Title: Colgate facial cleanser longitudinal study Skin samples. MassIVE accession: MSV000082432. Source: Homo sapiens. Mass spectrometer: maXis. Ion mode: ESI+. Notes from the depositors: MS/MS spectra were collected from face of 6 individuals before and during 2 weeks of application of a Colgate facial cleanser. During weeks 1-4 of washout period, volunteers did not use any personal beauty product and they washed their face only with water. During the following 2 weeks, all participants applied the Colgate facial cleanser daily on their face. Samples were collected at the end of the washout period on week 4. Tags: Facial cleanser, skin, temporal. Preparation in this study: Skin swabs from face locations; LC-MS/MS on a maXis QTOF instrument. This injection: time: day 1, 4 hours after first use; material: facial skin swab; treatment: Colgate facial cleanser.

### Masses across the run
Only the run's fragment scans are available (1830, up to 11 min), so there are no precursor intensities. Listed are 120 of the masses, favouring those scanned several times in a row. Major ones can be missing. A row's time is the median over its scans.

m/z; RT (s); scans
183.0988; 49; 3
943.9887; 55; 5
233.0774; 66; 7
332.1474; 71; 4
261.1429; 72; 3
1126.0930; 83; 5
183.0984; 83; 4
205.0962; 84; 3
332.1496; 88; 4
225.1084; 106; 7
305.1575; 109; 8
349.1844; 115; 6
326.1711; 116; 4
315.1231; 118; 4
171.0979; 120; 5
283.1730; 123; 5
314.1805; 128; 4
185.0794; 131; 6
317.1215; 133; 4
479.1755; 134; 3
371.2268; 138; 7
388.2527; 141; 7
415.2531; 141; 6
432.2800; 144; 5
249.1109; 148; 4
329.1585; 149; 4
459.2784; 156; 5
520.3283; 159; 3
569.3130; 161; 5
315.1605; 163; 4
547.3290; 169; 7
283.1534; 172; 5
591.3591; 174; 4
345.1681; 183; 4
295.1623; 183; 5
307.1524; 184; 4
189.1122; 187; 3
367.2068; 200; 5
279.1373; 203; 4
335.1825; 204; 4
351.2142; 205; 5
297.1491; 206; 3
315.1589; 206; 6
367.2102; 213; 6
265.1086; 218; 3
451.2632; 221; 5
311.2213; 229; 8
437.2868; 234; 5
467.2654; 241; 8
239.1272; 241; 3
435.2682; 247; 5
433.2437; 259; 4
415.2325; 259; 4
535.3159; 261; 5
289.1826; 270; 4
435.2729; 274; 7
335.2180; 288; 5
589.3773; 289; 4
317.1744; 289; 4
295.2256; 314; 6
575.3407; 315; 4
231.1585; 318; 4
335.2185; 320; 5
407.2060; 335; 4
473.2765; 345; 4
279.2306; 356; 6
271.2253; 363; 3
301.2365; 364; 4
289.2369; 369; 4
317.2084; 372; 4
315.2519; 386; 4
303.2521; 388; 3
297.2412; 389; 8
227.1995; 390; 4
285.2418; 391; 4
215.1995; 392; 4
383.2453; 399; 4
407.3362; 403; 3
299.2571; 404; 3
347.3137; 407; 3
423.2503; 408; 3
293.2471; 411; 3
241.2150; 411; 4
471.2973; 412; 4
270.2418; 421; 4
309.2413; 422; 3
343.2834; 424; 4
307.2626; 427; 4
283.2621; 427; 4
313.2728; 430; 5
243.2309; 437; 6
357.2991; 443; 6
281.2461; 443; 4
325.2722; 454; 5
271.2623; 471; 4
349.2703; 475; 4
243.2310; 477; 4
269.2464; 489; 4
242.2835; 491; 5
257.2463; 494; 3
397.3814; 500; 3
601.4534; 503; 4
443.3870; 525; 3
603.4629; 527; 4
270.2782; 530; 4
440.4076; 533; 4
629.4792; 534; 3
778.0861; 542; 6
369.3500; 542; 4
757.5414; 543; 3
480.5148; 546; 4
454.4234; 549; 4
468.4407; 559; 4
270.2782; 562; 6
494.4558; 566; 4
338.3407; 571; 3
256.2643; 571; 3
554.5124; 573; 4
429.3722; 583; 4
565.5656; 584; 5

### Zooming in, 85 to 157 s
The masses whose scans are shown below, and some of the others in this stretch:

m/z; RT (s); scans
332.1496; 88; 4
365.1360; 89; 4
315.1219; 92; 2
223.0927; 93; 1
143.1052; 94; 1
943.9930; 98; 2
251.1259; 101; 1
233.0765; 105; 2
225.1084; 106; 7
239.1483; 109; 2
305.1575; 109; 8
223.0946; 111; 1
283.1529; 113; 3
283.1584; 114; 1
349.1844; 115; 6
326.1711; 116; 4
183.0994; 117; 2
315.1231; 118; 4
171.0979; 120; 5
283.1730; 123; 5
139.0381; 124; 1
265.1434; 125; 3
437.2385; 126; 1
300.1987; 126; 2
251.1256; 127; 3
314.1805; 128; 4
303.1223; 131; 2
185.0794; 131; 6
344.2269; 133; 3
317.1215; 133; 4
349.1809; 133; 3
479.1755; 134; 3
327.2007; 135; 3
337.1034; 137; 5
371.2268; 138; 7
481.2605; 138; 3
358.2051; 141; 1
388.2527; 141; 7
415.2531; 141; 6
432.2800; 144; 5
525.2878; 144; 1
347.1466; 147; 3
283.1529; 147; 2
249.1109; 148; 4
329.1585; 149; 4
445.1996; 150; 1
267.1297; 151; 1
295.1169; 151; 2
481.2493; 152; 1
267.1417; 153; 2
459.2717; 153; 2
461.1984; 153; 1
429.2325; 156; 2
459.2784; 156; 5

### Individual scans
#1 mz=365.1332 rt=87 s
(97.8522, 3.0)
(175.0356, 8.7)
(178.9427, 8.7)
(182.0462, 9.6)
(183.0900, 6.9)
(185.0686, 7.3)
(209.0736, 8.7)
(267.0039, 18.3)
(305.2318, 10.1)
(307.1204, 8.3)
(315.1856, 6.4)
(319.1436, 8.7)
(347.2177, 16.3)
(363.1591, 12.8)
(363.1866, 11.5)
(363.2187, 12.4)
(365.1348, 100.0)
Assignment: Ion formula probably C20H22NaO5+. Another ion of the same compound would help confirm this.

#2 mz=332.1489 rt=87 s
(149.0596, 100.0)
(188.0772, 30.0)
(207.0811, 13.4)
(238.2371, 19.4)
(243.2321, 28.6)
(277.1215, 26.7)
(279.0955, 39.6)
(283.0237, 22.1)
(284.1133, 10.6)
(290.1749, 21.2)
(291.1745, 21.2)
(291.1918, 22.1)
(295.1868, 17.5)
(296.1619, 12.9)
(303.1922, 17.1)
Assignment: Ion formula probably C18H22NO5+. Some main peaks are unassigned, so the spectrum may be mixed.

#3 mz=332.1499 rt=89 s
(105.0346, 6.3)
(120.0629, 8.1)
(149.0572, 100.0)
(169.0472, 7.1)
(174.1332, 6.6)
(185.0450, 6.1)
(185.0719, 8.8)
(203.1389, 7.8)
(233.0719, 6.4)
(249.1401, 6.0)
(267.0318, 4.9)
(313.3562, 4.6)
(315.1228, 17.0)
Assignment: Ion formula probably C18H22NO5+. This scan alone may not settle the call. Some main peaks are unassigned, so the spectrum may be mixed.

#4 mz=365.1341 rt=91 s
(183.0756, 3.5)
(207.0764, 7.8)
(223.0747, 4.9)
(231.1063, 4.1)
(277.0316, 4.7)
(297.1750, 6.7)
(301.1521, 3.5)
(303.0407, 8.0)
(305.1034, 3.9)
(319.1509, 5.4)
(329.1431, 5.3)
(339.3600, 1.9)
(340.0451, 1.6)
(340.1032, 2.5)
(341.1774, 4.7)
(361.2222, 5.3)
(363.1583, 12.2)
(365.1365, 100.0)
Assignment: Ion formula probably C20H22NaO5+. Another ion of the same compound would help confirm this.

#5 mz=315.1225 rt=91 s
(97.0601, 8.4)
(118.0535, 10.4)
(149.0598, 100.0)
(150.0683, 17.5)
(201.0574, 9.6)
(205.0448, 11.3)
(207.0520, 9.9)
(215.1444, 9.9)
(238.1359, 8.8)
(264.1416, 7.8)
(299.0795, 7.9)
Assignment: Ion C18H19O5+, likely [M+H]+ of C18H18O5; structure open.
Annotated peaks:
215.1444: C15H19O+ loss of C3O4
149.0598: C9H9O2+

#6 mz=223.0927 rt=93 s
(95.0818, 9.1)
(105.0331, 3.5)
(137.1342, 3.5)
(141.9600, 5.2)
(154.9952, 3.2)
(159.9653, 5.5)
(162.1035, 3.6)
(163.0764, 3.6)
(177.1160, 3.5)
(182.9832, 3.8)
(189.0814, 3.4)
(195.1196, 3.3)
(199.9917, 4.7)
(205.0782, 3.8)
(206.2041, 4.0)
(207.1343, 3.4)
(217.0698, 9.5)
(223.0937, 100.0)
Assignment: Ion formula probably C10H16NaO4+. This scan alone may not settle the call.

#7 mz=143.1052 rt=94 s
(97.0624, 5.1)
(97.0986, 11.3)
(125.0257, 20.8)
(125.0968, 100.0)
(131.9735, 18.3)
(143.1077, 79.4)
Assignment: Ion formula probably C8H15O2+. This scan alone may not settle the call.
Annotated peaks:
143.1077: C8H15O2+ precursor
125.0968: C8H13O+ loss of H2O

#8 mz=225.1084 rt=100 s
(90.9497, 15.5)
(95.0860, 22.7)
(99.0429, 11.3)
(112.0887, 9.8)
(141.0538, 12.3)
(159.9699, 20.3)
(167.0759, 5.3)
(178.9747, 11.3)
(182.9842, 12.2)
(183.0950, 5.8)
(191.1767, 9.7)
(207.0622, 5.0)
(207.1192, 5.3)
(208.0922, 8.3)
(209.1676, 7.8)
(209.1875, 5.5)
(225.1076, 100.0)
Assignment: The ion is C10H18NaO4+. This scan alone may not settle the call.

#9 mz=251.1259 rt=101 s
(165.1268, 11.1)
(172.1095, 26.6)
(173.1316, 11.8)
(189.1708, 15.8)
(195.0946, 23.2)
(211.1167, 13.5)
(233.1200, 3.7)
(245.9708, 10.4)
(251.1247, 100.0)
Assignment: Ion formula probably C12H20NaO4+. This scan alone may not settle the call.

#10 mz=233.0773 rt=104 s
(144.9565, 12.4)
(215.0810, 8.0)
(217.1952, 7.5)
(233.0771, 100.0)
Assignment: Ion formula probably C11H14NaO4+. This scan alone may not settle the call.

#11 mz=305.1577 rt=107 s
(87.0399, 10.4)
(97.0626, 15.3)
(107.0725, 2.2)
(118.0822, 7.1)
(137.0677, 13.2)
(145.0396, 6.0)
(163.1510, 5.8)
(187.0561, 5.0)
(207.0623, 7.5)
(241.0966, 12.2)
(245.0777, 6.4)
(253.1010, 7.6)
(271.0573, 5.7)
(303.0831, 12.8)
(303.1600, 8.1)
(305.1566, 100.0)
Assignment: Ion formula probably C12H26NaO7+. Another ion of the same compound would help confirm this.

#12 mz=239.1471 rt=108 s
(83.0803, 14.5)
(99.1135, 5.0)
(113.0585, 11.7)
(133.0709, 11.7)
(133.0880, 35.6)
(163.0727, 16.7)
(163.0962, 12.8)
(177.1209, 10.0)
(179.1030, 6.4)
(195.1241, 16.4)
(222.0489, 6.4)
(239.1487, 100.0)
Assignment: The ion is C10H23O6+. This scan alone may not settle the call.

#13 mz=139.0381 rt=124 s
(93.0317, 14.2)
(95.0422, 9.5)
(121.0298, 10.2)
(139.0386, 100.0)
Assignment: The ion is C7H7O3+. This scan alone may not settle the call.

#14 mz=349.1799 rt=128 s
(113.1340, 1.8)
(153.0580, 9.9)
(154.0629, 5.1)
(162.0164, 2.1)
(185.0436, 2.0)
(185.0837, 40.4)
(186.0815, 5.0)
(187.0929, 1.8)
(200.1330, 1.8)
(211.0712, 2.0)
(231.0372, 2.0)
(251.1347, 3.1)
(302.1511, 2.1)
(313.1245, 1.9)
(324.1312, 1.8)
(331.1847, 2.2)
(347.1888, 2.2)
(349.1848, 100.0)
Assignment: Ion formula probably C14H30NaO8+. Another ion of the same compound would help confirm this.

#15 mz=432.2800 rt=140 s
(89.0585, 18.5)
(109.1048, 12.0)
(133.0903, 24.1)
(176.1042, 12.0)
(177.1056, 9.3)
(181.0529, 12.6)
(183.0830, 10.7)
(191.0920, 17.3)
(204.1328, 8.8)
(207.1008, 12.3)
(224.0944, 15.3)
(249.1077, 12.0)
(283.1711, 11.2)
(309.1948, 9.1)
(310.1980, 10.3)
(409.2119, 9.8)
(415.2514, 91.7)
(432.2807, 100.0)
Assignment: Ion formula probably C18H42NO10+. Another ion of the same compound would help confirm this.
Annotated peaks:
432.2807: C18H42NO10+ precursor
415.2514: C18H39O10+ loss of NH3
207.1008: C12H15O3+
191.0920: C8H15O5+
89.0585: C4H9O2+

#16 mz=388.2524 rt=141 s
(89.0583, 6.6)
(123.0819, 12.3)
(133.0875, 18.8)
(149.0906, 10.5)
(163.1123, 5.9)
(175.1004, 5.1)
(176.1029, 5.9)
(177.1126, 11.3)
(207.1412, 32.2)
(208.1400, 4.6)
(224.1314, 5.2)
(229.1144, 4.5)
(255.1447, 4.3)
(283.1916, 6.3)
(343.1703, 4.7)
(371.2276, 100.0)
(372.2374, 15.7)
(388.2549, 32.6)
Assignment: Likely Octaethylene glycol, OCCOCCOCCOCCOCCOCCOCCOCCO (C16H34O9, [M+NH4]+). This scan alone may not settle the call.
Possible structures for C16H34O9 [M+NH4]+ (probability):
Octaethylene glycol, OCCOCCOCCOCCOCCOCCOCCOCCO 85%
none of these 15%
Annotated peaks:
388.2549: C16H38NO9+ precursor
371.2276: C16H35O9+ loss of NH3
255.1447: C10H23O7+
177.1126: C8H17O4+ from *CCOCCOCCOCCO
163.1123: C11H15O+
89.0583: C4H9O2+ from *CCOCCO

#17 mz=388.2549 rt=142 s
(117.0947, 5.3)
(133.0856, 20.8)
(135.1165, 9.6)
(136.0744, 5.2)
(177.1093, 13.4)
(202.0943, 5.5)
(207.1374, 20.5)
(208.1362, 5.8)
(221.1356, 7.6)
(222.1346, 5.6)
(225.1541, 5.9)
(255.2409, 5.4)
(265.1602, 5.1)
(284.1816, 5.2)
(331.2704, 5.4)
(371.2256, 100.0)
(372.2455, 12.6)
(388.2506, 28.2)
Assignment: Ion formula probably C17H34N5O5+.
Annotated peaks:
388.2506: C17H34N5O5+ precursor
371.2256: C17H31N4O5+ loss of NH3
225.1541: C7H21N4O4+
222.1346: C9H20NO5+
207.1374: C13H19O2+
135.1165: C10H15+

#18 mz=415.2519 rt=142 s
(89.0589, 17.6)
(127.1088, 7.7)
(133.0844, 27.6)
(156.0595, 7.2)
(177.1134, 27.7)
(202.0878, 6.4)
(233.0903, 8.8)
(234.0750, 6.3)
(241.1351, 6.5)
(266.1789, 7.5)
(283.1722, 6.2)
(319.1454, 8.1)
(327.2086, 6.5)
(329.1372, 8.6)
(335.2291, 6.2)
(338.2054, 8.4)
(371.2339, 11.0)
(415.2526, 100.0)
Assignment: The ion is C18H39O10+.

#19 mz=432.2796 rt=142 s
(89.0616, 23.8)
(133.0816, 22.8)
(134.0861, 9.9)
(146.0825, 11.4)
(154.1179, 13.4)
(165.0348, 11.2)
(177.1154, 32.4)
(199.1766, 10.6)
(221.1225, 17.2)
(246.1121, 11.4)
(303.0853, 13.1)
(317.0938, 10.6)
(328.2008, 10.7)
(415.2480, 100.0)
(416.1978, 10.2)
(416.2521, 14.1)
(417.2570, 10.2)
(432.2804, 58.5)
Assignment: Ion formula probably C18H42NO10+. Another ion of the same compound would help confirm this.

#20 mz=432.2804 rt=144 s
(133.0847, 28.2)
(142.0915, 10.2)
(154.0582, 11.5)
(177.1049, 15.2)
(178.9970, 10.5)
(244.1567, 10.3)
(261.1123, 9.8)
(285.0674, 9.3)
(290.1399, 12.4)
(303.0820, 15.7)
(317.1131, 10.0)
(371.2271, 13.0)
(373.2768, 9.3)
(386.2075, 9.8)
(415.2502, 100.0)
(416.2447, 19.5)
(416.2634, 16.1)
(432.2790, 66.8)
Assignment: Ion formula probably C18H42NO10+. Another ion of the same compound would help confirm this.
Annotated peaks:
432.2790: C18H42NO10+ precursor
415.2502: C18H39O10+ loss of NH3
371.2271: C16H35O9+ loss of C2H7NO
133.0847: C6H13O3+

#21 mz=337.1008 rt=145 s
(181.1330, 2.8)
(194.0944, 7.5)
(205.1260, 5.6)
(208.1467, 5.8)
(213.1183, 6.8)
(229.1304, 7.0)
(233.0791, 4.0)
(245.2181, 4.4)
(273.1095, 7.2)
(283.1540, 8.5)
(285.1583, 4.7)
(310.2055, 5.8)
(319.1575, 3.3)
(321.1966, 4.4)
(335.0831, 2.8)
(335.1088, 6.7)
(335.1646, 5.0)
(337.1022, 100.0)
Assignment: Ion formula probably C18H18NaO5+. Another ion of the same compound would help confirm this.

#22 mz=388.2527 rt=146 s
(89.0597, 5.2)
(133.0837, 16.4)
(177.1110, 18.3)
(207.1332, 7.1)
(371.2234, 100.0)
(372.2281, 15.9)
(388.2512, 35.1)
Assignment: The ion is C16H38NO9+. This scan alone may not settle the call.

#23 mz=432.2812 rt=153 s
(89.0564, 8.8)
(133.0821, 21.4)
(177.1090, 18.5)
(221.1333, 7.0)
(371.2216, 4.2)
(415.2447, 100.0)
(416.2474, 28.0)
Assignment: Ion formula probably C18H42NO10+. Another ion of the same compound would help confirm this.

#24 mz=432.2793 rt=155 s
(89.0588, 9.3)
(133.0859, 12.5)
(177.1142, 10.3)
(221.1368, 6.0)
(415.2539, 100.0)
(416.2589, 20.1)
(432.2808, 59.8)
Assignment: Likely Nonaethylene glycol, OCCOCCOCCOCCOCCOCCOCCOCCOCCO (C18H38O10, [M+NH4]+).
Possible structures for C18H38O10 [M+NH4]+ (probability):
Nonaethylene glycol, OCCOCCOCCOCCOCCOCCOCCOCCOCCO 87%
none of these 13%
Annotated peaks:
432.2808: C18H42NO10+ precursor
415.2539: C18H39O10+ loss of NH3
221.1368: C10H21O5+ from *CCOCCOCCOCCOCCO
133.0859: C6H13O3+ from *CCOCCOCCO
89.0588: C4H9O2+ from *CCOCCO

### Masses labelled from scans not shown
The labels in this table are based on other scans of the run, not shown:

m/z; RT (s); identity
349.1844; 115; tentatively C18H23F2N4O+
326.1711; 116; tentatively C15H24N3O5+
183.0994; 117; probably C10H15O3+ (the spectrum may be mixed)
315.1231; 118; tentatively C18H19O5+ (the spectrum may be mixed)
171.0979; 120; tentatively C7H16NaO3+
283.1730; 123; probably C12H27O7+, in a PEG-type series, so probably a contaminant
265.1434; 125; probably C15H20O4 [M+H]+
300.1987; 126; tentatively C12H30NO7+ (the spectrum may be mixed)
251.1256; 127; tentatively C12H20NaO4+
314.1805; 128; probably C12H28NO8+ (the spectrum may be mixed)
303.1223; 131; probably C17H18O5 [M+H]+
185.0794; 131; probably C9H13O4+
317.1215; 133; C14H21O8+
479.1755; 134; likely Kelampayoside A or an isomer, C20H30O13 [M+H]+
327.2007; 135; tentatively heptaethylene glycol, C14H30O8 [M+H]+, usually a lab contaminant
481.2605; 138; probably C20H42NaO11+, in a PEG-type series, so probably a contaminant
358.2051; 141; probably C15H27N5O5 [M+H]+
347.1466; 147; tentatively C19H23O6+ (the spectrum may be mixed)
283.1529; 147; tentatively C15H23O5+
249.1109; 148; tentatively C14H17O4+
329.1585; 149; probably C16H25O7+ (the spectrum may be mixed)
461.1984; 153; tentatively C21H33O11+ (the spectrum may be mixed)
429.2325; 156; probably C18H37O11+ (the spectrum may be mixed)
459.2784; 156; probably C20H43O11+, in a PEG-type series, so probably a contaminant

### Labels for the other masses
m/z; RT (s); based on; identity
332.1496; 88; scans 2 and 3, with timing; probably [M+NH4]+ of the molecule that gives 315.1219 (C18H18O5)
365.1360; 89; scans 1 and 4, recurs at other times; tentatively C20H22NaO5+ (perhaps background, or a peak's tail)
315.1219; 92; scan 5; probably C18H18O5 [M+H]+
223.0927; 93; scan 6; tentatively C10H16NaO4+
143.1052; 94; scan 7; tentatively C8H15O2+
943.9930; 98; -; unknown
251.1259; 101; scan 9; tentatively C12H20NaO4+
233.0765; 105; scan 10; tentatively C11H14NaO4+
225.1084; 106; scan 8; probably C10H18NaO4+
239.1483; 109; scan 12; probably C10H23O6+, in a PEG-type series, so probably a contaminant
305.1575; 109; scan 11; tentatively C12H26NaO7+
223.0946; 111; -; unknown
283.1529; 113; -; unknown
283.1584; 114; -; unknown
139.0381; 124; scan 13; probably C7H7O3+
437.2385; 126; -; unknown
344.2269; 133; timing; probably [M+NH4]+ of the molecule that gives 327.2007 (tentatively heptaethylene glycol), usually a lab contaminant
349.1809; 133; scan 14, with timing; probably [M+Na]+ of the molecule that gives 327.2007 (tentatively heptaethylene glycol), usually a lab contaminant
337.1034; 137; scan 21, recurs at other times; tentatively C18H18NaO5+ (perhaps background, or a peak's tail)
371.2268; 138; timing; probably [M+H]+ of the molecule that gives 388.2527 (likely Octaethylene glycol), usually a lab contaminant
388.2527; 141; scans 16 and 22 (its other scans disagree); likely Octaethylene glycol, C16H34O9 [M+NH4]+, usually a lab contaminant
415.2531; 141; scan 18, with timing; probably [M+H]+ of the molecule that gives 432.2800 (likely Nonaethylene glycol), usually a lab contaminant
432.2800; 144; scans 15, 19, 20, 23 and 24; likely Nonaethylene glycol, C18H38O10 [M+NH4]+, usually a lab contaminant
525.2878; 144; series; probably a PEG-type polymer or detergent, in a series 44.026 Da apart in neutral mass
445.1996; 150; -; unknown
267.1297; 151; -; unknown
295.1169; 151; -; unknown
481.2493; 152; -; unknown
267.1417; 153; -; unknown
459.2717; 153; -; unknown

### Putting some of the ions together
- At 92 s, 2 masses probably come from one molecule, C18H18O5: 315.1219 [M+H]+ and 332.1496 [M+NH4]+.
- At 135 s, 3 masses probably come from one molecule, tentatively heptaethylene glycol (C14H30O8), usually a lab contaminant: 327.2007 [M+H]+, 349.1809 [M+Na]+ and 344.2269 [M+NH4]+.
- At 141 s, 2 masses probably come from one molecule, likely Octaethylene glycol (C16H34O9), usually a lab contaminant: 388.2527 [M+NH4]+ and 371.2268 [M+H]+.
- At 144 s, 2 masses probably come from one molecule, likely Nonaethylene glycol (C18H38O10), usually a lab contaminant: 432.2800 [M+NH4]+ and 415.2531 [M+H]+.